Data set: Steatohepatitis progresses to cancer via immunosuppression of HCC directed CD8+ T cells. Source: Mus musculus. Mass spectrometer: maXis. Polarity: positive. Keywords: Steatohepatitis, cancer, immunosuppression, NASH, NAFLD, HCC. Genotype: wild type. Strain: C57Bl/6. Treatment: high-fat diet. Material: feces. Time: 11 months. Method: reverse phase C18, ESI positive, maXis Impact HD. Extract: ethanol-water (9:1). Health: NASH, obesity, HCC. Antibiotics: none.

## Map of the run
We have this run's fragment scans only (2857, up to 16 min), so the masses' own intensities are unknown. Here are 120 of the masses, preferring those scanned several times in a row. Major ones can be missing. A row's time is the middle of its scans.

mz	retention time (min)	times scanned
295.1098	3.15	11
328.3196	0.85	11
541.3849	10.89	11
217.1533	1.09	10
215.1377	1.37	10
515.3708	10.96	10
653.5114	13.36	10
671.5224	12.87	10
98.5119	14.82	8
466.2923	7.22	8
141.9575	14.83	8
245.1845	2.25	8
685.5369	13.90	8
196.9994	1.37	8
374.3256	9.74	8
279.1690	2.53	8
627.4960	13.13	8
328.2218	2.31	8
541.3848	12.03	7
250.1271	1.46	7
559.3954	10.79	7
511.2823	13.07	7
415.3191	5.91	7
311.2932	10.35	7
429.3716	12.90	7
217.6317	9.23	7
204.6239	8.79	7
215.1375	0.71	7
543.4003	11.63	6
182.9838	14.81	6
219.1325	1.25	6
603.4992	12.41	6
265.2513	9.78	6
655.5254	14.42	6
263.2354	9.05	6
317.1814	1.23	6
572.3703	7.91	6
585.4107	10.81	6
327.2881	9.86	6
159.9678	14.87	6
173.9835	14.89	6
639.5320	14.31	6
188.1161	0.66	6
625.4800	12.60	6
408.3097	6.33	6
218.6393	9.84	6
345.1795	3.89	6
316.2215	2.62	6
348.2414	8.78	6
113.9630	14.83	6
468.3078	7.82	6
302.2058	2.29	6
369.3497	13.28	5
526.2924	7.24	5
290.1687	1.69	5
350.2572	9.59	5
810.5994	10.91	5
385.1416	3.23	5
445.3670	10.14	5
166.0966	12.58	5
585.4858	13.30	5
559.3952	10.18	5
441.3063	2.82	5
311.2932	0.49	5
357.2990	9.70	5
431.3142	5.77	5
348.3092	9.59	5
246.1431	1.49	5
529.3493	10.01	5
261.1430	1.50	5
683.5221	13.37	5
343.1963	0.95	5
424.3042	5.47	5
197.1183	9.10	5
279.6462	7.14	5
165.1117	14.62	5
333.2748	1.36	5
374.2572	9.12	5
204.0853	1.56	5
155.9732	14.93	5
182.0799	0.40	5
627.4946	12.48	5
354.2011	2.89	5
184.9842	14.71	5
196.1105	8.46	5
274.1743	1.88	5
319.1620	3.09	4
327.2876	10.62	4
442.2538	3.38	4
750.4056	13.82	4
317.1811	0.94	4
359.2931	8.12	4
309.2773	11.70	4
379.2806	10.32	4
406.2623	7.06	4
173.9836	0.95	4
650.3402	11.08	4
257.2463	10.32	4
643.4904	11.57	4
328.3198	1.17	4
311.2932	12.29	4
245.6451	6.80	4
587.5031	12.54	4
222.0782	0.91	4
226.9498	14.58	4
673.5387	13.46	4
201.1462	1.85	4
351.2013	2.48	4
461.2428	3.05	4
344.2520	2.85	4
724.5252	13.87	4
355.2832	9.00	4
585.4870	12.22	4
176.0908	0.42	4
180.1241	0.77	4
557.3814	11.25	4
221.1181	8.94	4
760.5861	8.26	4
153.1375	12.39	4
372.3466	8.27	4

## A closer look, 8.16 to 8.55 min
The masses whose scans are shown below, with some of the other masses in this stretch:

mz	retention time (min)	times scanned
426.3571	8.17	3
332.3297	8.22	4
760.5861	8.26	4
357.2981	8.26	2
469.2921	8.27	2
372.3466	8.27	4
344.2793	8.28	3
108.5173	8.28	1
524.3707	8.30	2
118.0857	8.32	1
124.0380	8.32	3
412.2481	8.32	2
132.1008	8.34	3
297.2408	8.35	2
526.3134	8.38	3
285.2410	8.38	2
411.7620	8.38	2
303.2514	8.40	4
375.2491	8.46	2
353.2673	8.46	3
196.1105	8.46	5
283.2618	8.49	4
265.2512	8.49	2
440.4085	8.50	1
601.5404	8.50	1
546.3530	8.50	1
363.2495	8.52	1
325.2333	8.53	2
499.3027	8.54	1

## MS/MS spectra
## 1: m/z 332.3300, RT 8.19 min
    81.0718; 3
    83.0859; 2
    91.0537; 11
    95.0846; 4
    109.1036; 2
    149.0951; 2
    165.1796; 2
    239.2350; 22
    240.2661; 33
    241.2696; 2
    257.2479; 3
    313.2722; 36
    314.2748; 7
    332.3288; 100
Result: Best ion formula, uncertain: C23H42N+.

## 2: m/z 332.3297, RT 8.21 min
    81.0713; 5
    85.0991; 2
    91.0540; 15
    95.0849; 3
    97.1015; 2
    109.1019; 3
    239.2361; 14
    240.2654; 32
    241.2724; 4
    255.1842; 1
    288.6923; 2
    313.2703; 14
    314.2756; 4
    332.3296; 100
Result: Tentatively Benzyl-dimethyl-tetradecylammonium, CCCCCCCCCCCCCC[N+](C)(C)Cc1ccccc1 or a related isomer (C23H42N, [M]+). Confidence 0.58. Class: Benzene and substituted derivatives.
Assigned peaks:
  81.0713 C6H9+
  85.0991 C6H13+
  91.0540 C7H7+
  95.0849 C7H11+
  97.1015 C7H13+
  109.1019 C8H13+
  240.2654 C16H34N+
  332.3296 C23H42N+ (precursor)

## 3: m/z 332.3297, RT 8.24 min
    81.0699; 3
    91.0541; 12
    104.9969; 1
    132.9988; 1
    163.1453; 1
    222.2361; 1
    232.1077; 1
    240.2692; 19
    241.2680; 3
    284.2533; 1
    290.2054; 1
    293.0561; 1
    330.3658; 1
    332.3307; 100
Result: Tentatively Benzyl-dimethyl-tetradecylammonium, CCCCCCCCCCCCCC[N+](C)(C)Cc1ccccc1 or a related isomer (C23H42N, [M]+). Confidence 0.58. Class: Benzene and substituted derivatives.
Assigned peaks:
  81.0699 C6H9+
  91.0541 C7H7+
  240.2692 C16H34N+
  332.3307 C23H42N+ (precursor)

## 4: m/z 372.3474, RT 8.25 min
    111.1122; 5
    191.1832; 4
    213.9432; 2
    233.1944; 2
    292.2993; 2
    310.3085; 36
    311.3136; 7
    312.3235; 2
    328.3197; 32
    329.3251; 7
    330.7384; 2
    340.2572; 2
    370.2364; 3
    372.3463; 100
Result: Best ion formula, uncertain: C22H46NO3+. Confidence 0.57.
Assigned peaks:
  292.2993 C20H38N+
  310.3085 C20H40NO+
  312.3235 C20H42NO+
  328.3197 C20H42NO2+
  372.3463 C22H46NO3+ (precursor)
Structure candidates for C22H45NO3 [M+H]+, most likely first:
  2-hydroxyethyl N-methyl-N-octadecylcarbamate, CCCCCCCCCCCCCCCCCCN(C)C(=O)OCCO (4%)
  N-[2-(2-hydroxyethoxy)ethyl]octadecanamide, CCCCCCCCCCCCCCCCCC(=O)NCCOCCO (3%)
  CCCC(C)CCCCC(CCC(C)CCC)C(=O)NCCOCCO (3%)
  not listed (90%)

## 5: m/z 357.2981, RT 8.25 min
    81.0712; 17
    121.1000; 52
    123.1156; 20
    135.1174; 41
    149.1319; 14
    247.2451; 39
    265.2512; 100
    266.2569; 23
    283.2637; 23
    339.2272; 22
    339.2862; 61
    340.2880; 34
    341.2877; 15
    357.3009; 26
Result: Composition C21H41O4+; not identified further. Confidence 1.00.
Assigned peaks:
  81.0712 C6H9+
  121.1000 C9H13+
  123.1156 C9H15+
  135.1174 C10H15+
  149.1319 C11H17+
  265.2512 C18H33O+
  283.2637 C18H35O2+
  339.2862 C21H39O3+
  357.3009 C21H41O4+ (precursor)

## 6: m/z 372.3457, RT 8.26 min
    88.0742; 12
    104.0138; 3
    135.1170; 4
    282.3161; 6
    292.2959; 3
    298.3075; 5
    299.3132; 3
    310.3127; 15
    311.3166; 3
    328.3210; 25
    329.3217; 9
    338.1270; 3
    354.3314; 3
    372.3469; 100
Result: Best ion formula, uncertain: C22H46NO3+. Confidence 0.82.
Assigned peaks:
  88.0742 C4H10NO+
  135.1170 C10H15+
  282.3161 C19H40N+
  292.2959 C20H38N+
  298.3075 C19H40NO+
  328.3210 C20H42NO2+
  354.3314 C22H44NO2+
  372.3469 C22H46NO3+ (precursor)

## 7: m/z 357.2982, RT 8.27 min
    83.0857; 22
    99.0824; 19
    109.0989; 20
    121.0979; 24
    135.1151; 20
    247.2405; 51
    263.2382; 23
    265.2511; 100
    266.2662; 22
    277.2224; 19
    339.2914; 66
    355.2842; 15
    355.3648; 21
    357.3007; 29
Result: Ion C21H41O4+, likely [M+H]+ of C21H40O4; structure open. Confidence 0.76.
Assigned peaks:
  83.0857 C6H11+
  135.1151 C10H15+
  247.2405 C18H31+
  263.2382 C18H31O+
  265.2511 C18H33O+
  339.2914 C21H39O3+
  357.3007 C21H41O4+ (precursor)

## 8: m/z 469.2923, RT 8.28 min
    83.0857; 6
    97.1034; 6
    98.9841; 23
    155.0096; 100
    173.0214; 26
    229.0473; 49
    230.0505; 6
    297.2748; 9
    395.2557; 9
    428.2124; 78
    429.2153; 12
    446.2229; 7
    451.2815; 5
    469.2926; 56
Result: Probably LPG O-16:1, C22H45O8P, as [M+H]+. Confidence 0.87.
Assigned peaks:
  83.0857 C6H11+
  98.9841 H4O4P+
  155.0096 C3H8O5P+
  297.2748 C19H37O2+
  395.2557 C19H40O6P+
  451.2815 C22H44O7P+
  469.2926 C22H46O8P+ (precursor)

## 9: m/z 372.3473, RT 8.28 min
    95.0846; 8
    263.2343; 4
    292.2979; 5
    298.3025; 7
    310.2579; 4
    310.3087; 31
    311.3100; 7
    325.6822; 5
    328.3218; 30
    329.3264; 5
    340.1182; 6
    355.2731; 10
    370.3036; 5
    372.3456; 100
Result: Best ion formula, uncertain: C22H46NO3+.

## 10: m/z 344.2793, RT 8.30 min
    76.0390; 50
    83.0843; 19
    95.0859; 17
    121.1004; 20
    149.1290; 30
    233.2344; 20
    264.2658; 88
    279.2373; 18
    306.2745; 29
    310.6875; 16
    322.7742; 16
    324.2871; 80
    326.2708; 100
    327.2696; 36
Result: Mass differences fit H2O to 326.2708. Fragments with one fitting formula: 95.0859 C7H11+, 83.0843 C6H11+, 76.0390 C2H6NO2+. Formula: undetermined. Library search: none.

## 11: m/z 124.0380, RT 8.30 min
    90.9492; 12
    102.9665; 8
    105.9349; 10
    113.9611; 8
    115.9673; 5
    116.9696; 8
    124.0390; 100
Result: Best ion formula, uncertain: C6H6NO2+. A better scan would help confirm this.

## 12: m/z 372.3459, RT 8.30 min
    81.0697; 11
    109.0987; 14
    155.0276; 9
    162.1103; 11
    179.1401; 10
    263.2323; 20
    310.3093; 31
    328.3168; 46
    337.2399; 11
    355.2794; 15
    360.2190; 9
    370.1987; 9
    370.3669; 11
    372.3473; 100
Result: Best ion formula, uncertain: C22H46NO3+.

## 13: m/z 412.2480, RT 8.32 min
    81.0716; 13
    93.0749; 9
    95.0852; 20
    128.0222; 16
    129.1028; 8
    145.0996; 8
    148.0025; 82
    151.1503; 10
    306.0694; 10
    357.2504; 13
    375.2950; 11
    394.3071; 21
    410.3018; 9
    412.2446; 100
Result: Composition C20H39NNaO4S+; not identified further. This ion alone may not settle the call.

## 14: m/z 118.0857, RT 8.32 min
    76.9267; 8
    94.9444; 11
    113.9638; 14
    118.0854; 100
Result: Composition C5H12NO2+; not identified further. A better scan would help confirm this.

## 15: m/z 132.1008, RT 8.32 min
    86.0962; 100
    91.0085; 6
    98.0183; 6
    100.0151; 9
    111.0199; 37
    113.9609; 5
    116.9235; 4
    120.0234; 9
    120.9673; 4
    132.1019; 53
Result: Tentatively Leucine, CC(C)CC(N)C(=O)O or a related isomer (C6H13NO2, [M+H]+). Confidence 0.52. Class: Carboxylic acids and derivatives. A better scan would help confirm this.
Assigned peaks:
  86.0962 C5H12N+
  132.1019 C6H14NO2+ (precursor)

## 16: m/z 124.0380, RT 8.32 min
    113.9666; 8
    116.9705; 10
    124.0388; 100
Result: Best ion formula, uncertain: C6H6NO2+. A better scan would help confirm this.

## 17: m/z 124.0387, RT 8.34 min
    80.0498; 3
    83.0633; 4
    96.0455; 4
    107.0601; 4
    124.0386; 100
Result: Composition C6H6NO2+; not identified further. A better scan would help confirm this.

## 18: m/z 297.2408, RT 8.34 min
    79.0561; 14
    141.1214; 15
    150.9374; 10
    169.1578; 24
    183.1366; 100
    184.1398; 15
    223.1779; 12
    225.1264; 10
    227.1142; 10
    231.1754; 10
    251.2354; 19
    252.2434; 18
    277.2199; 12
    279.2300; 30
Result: Best ion formula, uncertain: C18H33O3+. Confidence 0.86.
Assigned peaks:
  169.1578 C11H21O+
  183.1366 C11H19O2+
  231.1754 C16H23O+
  251.2354 C17H31O+
  279.2300 C18H31O2+

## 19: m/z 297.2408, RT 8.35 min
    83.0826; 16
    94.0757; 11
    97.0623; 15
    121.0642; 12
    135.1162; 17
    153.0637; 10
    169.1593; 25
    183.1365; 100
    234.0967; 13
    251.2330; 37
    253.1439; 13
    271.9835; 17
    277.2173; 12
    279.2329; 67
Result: Best ion formula, uncertain: C18H33O3+. Confidence 0.86.
Assigned peaks:
  121.0642 C8H9O+
  135.1162 C10H15+
  169.1593 C11H21O+
  183.1365 C11H19O2+
  279.2329 C18H31O2+

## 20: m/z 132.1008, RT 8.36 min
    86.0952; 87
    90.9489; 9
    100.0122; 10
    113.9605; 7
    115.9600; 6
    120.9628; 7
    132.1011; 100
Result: Tentatively Leucine, CC(C)CC(N)C(=O)O or a related isomer (C6H13NO2, [M+H]+). Confidence 0.57. Class: Carboxylic acids and derivatives. A better scan would help confirm this.
Assigned peaks:
  86.0952 C5H12N+
  132.1011 C6H14NO2+ (precursor)

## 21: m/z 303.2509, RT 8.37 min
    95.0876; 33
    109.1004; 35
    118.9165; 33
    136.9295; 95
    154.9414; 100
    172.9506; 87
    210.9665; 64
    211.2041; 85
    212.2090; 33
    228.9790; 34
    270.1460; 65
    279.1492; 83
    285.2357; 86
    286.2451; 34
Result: Composition C17H35O4+; not identified further. Much of the strong signal is not assigned to this ion.

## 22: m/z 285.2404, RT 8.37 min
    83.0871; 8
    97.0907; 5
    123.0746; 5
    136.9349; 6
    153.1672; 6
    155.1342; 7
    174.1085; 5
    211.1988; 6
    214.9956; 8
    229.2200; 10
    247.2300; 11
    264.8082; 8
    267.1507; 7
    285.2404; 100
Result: Best ion formula, uncertain: C17H33O3+. A better scan would help confirm this.

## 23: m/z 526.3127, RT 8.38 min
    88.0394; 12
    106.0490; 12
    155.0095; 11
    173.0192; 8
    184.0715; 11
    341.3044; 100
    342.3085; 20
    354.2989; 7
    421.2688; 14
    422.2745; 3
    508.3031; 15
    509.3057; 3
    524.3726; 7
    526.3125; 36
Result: Probably LPS 18:0, C24H48NO9P, as [M+H]+. Confidence 0.77.
Assigned peaks:
  88.0394 C3H6NO2+
  106.0490 C3H8NO3+
  155.0095 C3H8O5P+
  173.0192 C3H10O6P+
  184.0715 C5H15NO4P+
  341.3044 C21H41O3+
  354.2989 C21H40NO3+
  421.2688 C21H42O6P+
  508.3031 C24H47NO8P+
  526.3125 C24H49NO9P+ (precursor)

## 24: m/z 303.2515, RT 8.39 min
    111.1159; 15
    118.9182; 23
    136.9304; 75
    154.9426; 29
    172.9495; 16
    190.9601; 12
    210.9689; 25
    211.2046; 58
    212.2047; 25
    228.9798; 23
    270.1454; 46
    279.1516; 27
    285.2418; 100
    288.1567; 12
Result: A weak lead: MG 14:0, C17H34O4, [M+H]+. Much of the strong signal is not assigned to this ion.

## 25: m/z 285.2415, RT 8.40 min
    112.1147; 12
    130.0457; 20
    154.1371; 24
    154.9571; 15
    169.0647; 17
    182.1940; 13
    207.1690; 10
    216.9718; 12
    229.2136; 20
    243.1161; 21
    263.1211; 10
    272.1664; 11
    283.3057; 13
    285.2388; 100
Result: Best ion formula, uncertain: C17H33O3+. A better scan would help confirm this.

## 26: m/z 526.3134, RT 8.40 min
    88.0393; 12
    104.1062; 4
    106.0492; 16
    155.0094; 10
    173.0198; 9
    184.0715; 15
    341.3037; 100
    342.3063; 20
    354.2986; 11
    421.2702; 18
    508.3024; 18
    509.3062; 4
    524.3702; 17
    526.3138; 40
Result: Probably LPS 18:0, C24H48NO9P, as [M+H]+. Confidence 0.77.
Assigned peaks:
  88.0393 C3H6NO2+
  106.0492 C3H8NO3+
  155.0094 C3H8O5P+
  173.0198 C3H10O6P+
  184.0715 C5H15NO4P+
  341.3037 C21H41O3+
  354.2986 C21H40NO3+
  421.2702 C21H42O6P+
  508.3024 C24H47NO8P+
  526.3138 C24H49NO9P+ (precursor)

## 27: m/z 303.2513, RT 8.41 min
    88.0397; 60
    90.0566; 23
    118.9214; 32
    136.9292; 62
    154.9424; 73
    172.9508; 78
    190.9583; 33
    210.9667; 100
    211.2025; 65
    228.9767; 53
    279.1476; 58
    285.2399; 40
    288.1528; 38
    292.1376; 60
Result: Composition C17H35O4+; not identified further. A better scan would help confirm this. Much of the strong signal is not assigned to this ion.

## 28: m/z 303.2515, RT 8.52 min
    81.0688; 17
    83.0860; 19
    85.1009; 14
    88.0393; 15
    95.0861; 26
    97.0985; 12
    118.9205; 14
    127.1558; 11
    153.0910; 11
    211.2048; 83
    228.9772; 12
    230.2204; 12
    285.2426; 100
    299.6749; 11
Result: A weak lead: MG 14:0, C17H34O4, [M+H]+. Confidence 0.58.
Assigned peaks:
  81.0688 C6H9+
  83.0860 C6H11+
  85.1009 C6H13+
  95.0861 C7H11+
  153.0910 C9H13O2+
  211.2048 C14H27O+
  285.2426 C17H33O3+

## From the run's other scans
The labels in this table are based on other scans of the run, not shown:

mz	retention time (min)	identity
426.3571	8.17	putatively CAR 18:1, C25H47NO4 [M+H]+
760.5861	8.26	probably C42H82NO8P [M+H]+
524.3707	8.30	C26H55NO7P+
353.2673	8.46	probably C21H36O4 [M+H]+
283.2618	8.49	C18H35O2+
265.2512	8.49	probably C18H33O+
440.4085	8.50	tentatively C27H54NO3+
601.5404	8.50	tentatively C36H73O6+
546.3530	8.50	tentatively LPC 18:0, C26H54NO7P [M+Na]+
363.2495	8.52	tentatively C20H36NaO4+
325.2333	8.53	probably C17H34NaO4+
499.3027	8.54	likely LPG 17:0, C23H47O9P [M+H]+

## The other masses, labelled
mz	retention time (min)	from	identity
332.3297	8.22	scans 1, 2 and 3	tentatively Benzyl-dimethyl-tetradecylammonium or an isomer, C23H42N [M]+, usually a lab contaminant
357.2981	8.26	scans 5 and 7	probably C21H40O4 [M+H]+
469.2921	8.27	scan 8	likely LPG O-16:1, C22H45O8P [M+H]+
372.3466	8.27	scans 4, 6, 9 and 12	tentatively C22H46NO3+
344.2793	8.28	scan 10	unlabelled
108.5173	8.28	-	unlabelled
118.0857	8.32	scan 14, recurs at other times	probably C5H12NO2+ (perhaps background, or a peak's tail)
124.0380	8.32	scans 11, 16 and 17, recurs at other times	tentatively C6H6NO2+ (perhaps background, or a peak's tail)
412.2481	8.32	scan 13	probably C20H39NNaO4S+
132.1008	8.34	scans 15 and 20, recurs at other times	tentatively Leucine or an isomer, C6H13NO2 [M+H]+ (perhaps background, or a peak's tail)
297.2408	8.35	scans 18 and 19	tentatively C18H33O3+
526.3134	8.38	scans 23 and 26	likely LPS 18:0, C24H48NO9P [M+H]+
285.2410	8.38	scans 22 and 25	tentatively C17H33O3+
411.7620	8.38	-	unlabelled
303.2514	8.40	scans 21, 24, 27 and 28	tentatively MG 14:0, C17H34O4 [M+H]+ (the spectrum may be mixed)
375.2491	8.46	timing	probably [M+Na]+ of the molecule that gives 353.2673 (C21H36O4)
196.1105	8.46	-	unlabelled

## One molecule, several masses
- At 8.46 min, 2 masses probably come from one molecule, C21H36O4: 353.2673 [M+H]+ and 375.2491 [M+Na]+.